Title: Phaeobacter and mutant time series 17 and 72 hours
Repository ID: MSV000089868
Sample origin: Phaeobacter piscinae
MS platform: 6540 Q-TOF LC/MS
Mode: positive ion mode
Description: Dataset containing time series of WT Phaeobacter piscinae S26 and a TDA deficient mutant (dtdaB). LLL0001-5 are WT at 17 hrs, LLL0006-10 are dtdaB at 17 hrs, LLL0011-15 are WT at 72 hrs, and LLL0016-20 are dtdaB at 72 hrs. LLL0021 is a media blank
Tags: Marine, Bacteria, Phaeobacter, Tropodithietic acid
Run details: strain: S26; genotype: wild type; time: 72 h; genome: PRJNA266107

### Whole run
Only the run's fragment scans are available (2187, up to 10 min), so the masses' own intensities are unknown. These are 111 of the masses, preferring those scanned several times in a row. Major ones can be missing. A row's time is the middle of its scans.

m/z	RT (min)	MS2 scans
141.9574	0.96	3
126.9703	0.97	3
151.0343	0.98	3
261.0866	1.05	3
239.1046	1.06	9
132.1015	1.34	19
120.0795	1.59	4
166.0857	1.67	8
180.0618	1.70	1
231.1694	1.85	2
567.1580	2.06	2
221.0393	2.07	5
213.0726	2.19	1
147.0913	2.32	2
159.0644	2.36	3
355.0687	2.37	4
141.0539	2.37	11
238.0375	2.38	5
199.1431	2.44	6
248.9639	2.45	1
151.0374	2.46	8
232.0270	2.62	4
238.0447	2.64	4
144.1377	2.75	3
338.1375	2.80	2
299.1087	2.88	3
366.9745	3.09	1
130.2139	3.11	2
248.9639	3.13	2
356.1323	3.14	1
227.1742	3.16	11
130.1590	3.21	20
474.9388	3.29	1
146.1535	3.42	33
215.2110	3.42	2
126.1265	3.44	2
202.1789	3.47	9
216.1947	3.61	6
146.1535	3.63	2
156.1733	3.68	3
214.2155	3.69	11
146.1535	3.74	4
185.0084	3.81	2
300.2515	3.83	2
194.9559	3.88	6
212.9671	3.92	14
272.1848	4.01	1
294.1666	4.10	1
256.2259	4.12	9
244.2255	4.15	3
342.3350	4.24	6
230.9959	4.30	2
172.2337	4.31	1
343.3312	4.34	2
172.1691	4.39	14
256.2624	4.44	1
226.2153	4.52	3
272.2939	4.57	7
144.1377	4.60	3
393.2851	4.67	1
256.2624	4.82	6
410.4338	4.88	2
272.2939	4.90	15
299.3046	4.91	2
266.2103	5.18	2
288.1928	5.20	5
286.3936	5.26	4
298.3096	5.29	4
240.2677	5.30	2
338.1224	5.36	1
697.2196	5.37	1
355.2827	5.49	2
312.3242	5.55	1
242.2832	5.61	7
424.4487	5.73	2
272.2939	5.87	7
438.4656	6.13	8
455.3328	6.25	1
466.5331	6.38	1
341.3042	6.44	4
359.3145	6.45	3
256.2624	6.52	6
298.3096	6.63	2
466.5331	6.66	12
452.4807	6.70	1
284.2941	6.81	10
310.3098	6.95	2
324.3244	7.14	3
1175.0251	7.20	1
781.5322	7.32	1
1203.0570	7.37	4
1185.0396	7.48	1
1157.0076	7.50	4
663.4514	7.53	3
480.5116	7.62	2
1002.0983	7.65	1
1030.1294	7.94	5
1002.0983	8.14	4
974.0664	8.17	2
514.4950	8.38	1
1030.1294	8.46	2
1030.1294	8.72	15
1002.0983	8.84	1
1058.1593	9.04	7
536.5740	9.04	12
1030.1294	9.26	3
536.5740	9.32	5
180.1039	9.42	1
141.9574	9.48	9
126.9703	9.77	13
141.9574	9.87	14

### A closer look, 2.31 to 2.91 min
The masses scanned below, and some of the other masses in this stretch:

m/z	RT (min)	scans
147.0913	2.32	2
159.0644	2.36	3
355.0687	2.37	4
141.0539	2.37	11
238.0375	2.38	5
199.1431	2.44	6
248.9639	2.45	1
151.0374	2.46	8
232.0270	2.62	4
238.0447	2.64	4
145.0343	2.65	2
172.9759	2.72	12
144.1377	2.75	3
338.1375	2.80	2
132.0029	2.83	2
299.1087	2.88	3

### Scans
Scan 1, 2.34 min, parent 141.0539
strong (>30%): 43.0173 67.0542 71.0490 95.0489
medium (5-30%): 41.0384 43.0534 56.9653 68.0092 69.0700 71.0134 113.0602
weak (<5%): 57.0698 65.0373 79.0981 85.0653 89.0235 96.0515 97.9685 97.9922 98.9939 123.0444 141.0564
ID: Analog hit: patulin | O=C1C=C2C(=CCOC2O)O1 | [M+H]+ | delta -13.9793 | +H2 -O. Likely C7H8O3, observed as [M+H]+. The formula is firmer than the structure.
Peak assignments:
- 123.0444 = C7H7O2+
- 113.0602 = C6H9O2+
- 95.0489 = C6H7O+
- 85.0653 = C5H9O+
- 71.0490 = C4H7O+
- 71.0134 = C3H3O2+
- 69.0700 = C5H9+
- 67.0542 = C5H7+
- 57.0698 = C4H9+
- 43.0534 = C3H7+
- 41.0384 = C3H5+

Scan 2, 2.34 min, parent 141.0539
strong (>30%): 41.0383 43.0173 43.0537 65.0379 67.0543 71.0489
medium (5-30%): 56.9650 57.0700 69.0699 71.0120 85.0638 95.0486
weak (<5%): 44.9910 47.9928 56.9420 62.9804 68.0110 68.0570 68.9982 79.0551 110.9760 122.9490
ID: Composition C7H9O3+; not identified further.
Peak assignments:
- 95.0486 = C6H7O+
- 85.0638 = C5H9O+
- 71.0489 = C4H7O+
- 71.0120 = C3H3O2+
- 69.0699 = C5H9+
- 67.0543 = C5H7+
- 65.0379 = C5H5+
- 57.0700 = C4H9+
- 43.0537 = C3H7+
- 43.0173 = C2H3O+
- 41.0383 = C3H5+

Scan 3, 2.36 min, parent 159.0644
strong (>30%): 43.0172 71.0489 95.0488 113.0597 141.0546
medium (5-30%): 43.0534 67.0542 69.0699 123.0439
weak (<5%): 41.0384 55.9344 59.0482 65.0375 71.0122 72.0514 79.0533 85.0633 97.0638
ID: C7H11O4+; most likely C7H10O4 as [M+H]+. No structure assigned.
Peak assignments:
- 141.0546 = C7H9O3+
- 123.0439 = C7H7O2+
- 113.0597 = C6H9O2+
- 97.0638 = C6H9O+
- 95.0488 = C6H7O+
- 71.0489 = C4H7O+
- 69.0699 = C5H9+
- 67.0542 = C5H7+
- 43.0534 = C3H7+
- 43.0172 = C2H3O+
- 41.0384 = C3H5+

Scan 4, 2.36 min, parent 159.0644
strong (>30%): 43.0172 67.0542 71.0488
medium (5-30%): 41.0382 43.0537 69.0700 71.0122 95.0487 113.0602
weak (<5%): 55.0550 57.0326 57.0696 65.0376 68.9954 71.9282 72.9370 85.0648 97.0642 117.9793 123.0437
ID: C7H11O4+; most likely C7H10O4 as [M+H]+. No structure assigned.
Peak assignments:
- 113.0602 = C6H9O2+
- 95.0487 = C6H7O+
- 71.0488 = C4H7O+
- 71.0122 = C3H3O2+
- 69.0700 = C5H9+
- 67.0542 = C5H7+
- 65.0376 = C5H5+
- 43.0537 = C3H7+
- 43.0172 = C2H3O+
- 41.0382 = C3H5+

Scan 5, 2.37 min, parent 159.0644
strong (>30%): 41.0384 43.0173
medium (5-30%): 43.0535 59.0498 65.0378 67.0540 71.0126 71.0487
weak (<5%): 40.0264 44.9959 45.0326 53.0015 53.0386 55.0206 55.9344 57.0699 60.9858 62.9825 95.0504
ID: C7H11O4+; most likely C7H10O4 as [M+H]+. No structure assigned.
Peak assignments:
- 71.0487 = C4H7O+
- 71.0126 = C3H3O2+
- 67.0540 = C5H7+
- 65.0378 = C5H5+
- 59.0498 = C3H7O+
- 57.0699 = C4H9+
- 43.0535 = C3H7+
- 43.0173 = C2H3O+
- 41.0384 = C3H5+

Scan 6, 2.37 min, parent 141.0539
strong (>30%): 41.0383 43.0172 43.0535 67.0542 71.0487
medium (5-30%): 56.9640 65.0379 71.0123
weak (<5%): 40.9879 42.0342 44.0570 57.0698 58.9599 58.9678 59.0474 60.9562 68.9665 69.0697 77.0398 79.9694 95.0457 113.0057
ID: Elutes with scan 3, and together they fit one molecule, C7H10O4, as [M+H]+ there and [M+H-H2O]+ here. That would make the ion C7H9O3+.
Peak assignments:
- 71.0487 = C4H7O+
- 71.0123 = C3H3O2+
- 67.0542 = C5H7+
- 65.0379 = C5H5+
- 57.0698 = C4H9+
- 43.0535 = C3H7+
- 43.0172 = C2H3O+
- 41.0383 = C3H5+

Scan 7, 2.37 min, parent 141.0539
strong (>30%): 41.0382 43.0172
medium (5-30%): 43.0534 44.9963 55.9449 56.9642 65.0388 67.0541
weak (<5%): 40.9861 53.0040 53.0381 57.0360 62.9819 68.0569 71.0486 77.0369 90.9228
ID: Elutes with scan 3, and together they fit one molecule, C7H10O4, as [M+H]+ there and [M+H-H2O]+ here. The ion is then C7H9O3+.
Peak assignments:
- 71.0486 = C4H7O+
- 67.0541 = C5H7+
- 65.0388 = C5H5+
- 53.0381 = C4H5+
- 44.9963 = CHO2+
- 43.0534 = C3H7+
- 43.0172 = C2H3O+
- 41.0382 = C3H5+

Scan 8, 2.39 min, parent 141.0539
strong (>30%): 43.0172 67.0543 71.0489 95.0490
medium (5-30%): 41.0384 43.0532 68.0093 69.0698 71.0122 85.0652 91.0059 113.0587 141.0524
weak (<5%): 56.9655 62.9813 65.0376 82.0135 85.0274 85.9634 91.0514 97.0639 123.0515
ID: Comes out with scan 3, and the two masses fit one molecule, C7H10O4, as [M+H]+ there and [M+H-H2O]+ here. The ion is then C7H9O3+.
Peak assignments:
- 113.0587 = C6H9O2+
- 95.0490 = C6H7O+
- 85.0652 = C5H9O+
- 85.0274 = C4H5O2+
- 71.0489 = C4H7O+
- 71.0122 = C3H3O2+
- 69.0698 = C5H9+
- 67.0543 = C5H7+
- 65.0376 = C5H5+
- 43.0532 = C3H7+
- 41.0384 = C3H5+

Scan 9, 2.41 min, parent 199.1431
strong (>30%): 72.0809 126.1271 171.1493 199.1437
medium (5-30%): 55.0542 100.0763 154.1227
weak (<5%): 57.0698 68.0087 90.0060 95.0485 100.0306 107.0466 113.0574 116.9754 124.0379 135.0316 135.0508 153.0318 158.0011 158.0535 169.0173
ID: Composition C10H19N2O2+; not identified further.
Peak assignments:
- 199.1437 = precursor
- 171.1493 = C9H19N2O+
- 154.1227 = C9H16NO+
- 126.1271 = C8H16N+
- 100.0763 = C5H10NO+
- 72.0809 = C4H10N+
- 55.0542 = C4H7+

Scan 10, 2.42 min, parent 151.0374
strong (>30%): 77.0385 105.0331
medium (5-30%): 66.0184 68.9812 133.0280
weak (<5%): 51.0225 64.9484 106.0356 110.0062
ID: Composition C8H7O3+; not identified further.
Peak assignments:
- 133.0280 = C8H5O2+
- 105.0331 = C7H5O+
- 77.0385 = C6H5+

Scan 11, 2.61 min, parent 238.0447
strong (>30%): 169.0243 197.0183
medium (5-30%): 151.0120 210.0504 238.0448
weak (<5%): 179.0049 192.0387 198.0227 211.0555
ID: The ion is best explained as C9H8N3O5+.
Peak assignments:
- 238.0448 = precursor
- 210.0504 = C8H8N3O4+
- 197.0183 = C7H5N2O5+
- 169.0243 = C6H5N2O4+

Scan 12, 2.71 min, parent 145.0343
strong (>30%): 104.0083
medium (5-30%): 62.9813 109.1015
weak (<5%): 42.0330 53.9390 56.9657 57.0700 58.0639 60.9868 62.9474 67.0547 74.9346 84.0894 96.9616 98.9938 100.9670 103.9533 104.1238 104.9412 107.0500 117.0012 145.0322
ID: Reads as inorganic or metal-containing ion. This scan alone may not settle the call.

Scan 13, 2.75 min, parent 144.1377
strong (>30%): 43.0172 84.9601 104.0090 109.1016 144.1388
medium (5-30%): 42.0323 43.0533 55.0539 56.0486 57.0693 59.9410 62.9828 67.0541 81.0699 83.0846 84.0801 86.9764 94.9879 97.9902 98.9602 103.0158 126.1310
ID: C8H18NO+; most likely C8H17NO as [M+H]+. No structure assigned.
Candidates for C8H17NO [M+H]+, with the chance of each:
- Pseudoconhydrine, CCCC1CCC(O)CN1: 15%
- 8-aminooctan-2-one, CC(=O)CCCCCCN: 5%
- not listed: 80%
Peak assignments:
- 144.1388 = precursor
- 109.1016 = C8H13+
- 84.0801 = C5H10N+
- 83.0846 = C6H11+
- 81.0699 = C6H9+
- 67.0541 = C5H7+
- 57.0693 = C4H9+
- 56.0486 = C3H6N+
- 55.0539 = C4H7+
- 43.0533 = C3H7+
- 43.0172 = C2H3O+

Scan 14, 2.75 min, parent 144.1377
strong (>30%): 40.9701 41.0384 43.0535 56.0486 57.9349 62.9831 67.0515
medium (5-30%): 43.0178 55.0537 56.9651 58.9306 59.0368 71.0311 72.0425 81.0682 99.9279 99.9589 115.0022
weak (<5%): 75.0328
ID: Composition C8H18NO+; not identified further. Much of the strong signal is not assigned to this ion.

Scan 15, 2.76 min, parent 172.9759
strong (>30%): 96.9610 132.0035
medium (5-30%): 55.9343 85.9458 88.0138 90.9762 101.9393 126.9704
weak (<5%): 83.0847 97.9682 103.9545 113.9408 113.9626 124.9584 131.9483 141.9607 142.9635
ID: Reads as inorganic or metal-containing ion.

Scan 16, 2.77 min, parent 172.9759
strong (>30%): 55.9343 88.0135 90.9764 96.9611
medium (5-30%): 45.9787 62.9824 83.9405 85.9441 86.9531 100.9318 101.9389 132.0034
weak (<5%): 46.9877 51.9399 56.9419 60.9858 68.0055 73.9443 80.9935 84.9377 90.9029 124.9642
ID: Reads as inorganic or metal-containing ion.

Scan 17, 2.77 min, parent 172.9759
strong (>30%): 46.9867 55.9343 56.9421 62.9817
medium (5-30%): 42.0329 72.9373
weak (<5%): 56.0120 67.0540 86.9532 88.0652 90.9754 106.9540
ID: Reads as inorganic or metal-containing ion.

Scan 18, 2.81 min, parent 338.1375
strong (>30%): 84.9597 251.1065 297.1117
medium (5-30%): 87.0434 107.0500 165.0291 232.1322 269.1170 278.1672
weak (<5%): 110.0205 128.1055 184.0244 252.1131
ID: Small ions: 107.0500 C7H7O+, 87.0434 C4H7O2+. Formula: undetermined. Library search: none.

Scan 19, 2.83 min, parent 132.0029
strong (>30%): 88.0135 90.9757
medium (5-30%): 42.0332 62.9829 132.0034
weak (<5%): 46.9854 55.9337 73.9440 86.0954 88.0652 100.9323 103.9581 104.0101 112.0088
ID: Reads as inorganic or metal-containing ion. This scan alone may not settle the call.

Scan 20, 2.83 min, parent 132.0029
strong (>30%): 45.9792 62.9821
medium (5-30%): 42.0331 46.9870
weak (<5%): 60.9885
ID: Reads as inorganic or metal-containing ion.

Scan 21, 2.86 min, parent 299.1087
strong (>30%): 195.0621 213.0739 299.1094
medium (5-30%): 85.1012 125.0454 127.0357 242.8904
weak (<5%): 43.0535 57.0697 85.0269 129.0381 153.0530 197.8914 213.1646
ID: [M+Na]+ of C12H20O7, probably 3R-[3R-(3R-Hydroxybutyryloxy)-butyryloxy)buteric acid, CC(O)CC(=O)OC(C)CC(=O)OC(C)CC(=O)O.
Candidates for C12H20O7 [M+Na]+, with the chance of each:
- 3R-[3R-(3R-Hydroxybutyryloxy)-butyryloxy)buteric acid, CC(O)CC(=O)OC(C)CC(=O)OC(C)CC(=O)O: 70%
- not listed: 30%
Peak assignments:
- 299.1094 = precursor
- 213.0739 = C8H14NaO5+
- 195.0621 = C8H12NaO4+
- 127.0357 = C4H8NaO3+
- 125.0454 = C3H9O5+
- 85.1012 = C6H13+
- 85.0269 = C2H6NaO2+

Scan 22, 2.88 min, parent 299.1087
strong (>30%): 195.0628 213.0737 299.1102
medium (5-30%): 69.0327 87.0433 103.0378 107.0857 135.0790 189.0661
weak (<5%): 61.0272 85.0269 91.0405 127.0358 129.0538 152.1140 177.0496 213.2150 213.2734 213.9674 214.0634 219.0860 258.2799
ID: [M+Na]+ of C12H20O7; best candidate, uncertain: 3R-[3R-(3R-Hydroxybutyryloxy)-butyryloxy)buteric acid, CC(O)CC(=O)OC(C)CC(=O)OC(C)CC(=O)O.
Candidates for C12H20O7 [M+Na]+, with the chance of each:
- 3R-[3R-(3R-Hydroxybutyryloxy)-butyryloxy)buteric acid, CC(O)CC(=O)OC(C)CC(=O)OC(C)CC(=O)O: 69%
- not listed: 31%
Peak assignments:
- 299.1102 = precursor
- 213.0737 = C8H14NaO5+
- 195.0628 = C8H12NaO4+
- 135.0790 = C7H12NaO+
- 107.0857 = C8H11+
- 103.0378 = C4H7O3+
- 87.0433 = C4H7O2+
- 69.0327 = C4H5O+
- 61.0272 = C2H5O2+

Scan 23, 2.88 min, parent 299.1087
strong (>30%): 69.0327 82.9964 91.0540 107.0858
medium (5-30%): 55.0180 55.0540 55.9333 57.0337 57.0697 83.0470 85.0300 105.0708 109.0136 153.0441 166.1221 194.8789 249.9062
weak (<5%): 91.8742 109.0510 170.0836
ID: [M+Na]+ of C12H20O7; best candidate, uncertain: 3R-[3R-(3R-Hydroxybutyryloxy)-butyryloxy)buteric acid, CC(O)CC(=O)OC(C)CC(=O)OC(C)CC(=O)O. This scan alone may not settle the call.
Candidates for C12H20O7 [M+Na]+, with the chance of each:
- 3R-[3R-(3R-Hydroxybutyryloxy)-butyryloxy)buteric acid, CC(O)CC(=O)OC(C)CC(=O)OC(C)CC(=O)O: 65%
- not listed: 35%
Peak assignments:
- 109.0136 = C2H5O5+
- 107.0858 = C8H11+
- 105.0708 = C8H9+
- 91.0540 = C7H7+
- 83.0470 = C3H8NaO+
- 69.0327 = C4H5O+
- 57.0697 = C4H9+
- 57.0337 = C3H5O+
- 55.0540 = C4H7+
- 55.0180 = C3H3O+

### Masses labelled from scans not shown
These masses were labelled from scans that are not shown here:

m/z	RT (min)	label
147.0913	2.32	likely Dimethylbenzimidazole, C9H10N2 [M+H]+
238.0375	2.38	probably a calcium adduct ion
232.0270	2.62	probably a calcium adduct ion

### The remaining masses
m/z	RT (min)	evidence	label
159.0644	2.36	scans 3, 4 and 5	probably C7H10O4 [M+H]+
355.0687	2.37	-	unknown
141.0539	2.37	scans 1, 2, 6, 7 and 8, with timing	probably [M+H-H2O]+ of the molecule that gives 159.0644 (C7H10O4)
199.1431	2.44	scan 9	C10H19N2O2+
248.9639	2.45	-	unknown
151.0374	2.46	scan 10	C8H7O3+
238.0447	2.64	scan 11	C9H8N3O5+
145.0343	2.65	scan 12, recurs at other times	probably an inorganic or metal-containing ion (perhaps background, or a peak's tail)
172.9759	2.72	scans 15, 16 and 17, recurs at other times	probably an inorganic or metal-containing ion (perhaps background, or a peak's tail)
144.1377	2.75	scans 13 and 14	probably C8H17NO [M+H]+
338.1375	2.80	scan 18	unknown
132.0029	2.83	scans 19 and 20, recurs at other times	probably an inorganic or metal-containing ion (perhaps background, or a peak's tail)
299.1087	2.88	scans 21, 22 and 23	likely 3R-[3R-(3R-Hydroxybutyryloxy)-butyryloxy)buteric acid, C12H20O7 [M+Na]+

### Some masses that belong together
- At 2.36 min, 2 masses probably come from one molecule, C7H10O4: 159.0644 [M+H]+ and 141.0539 [M+H-H2O]+.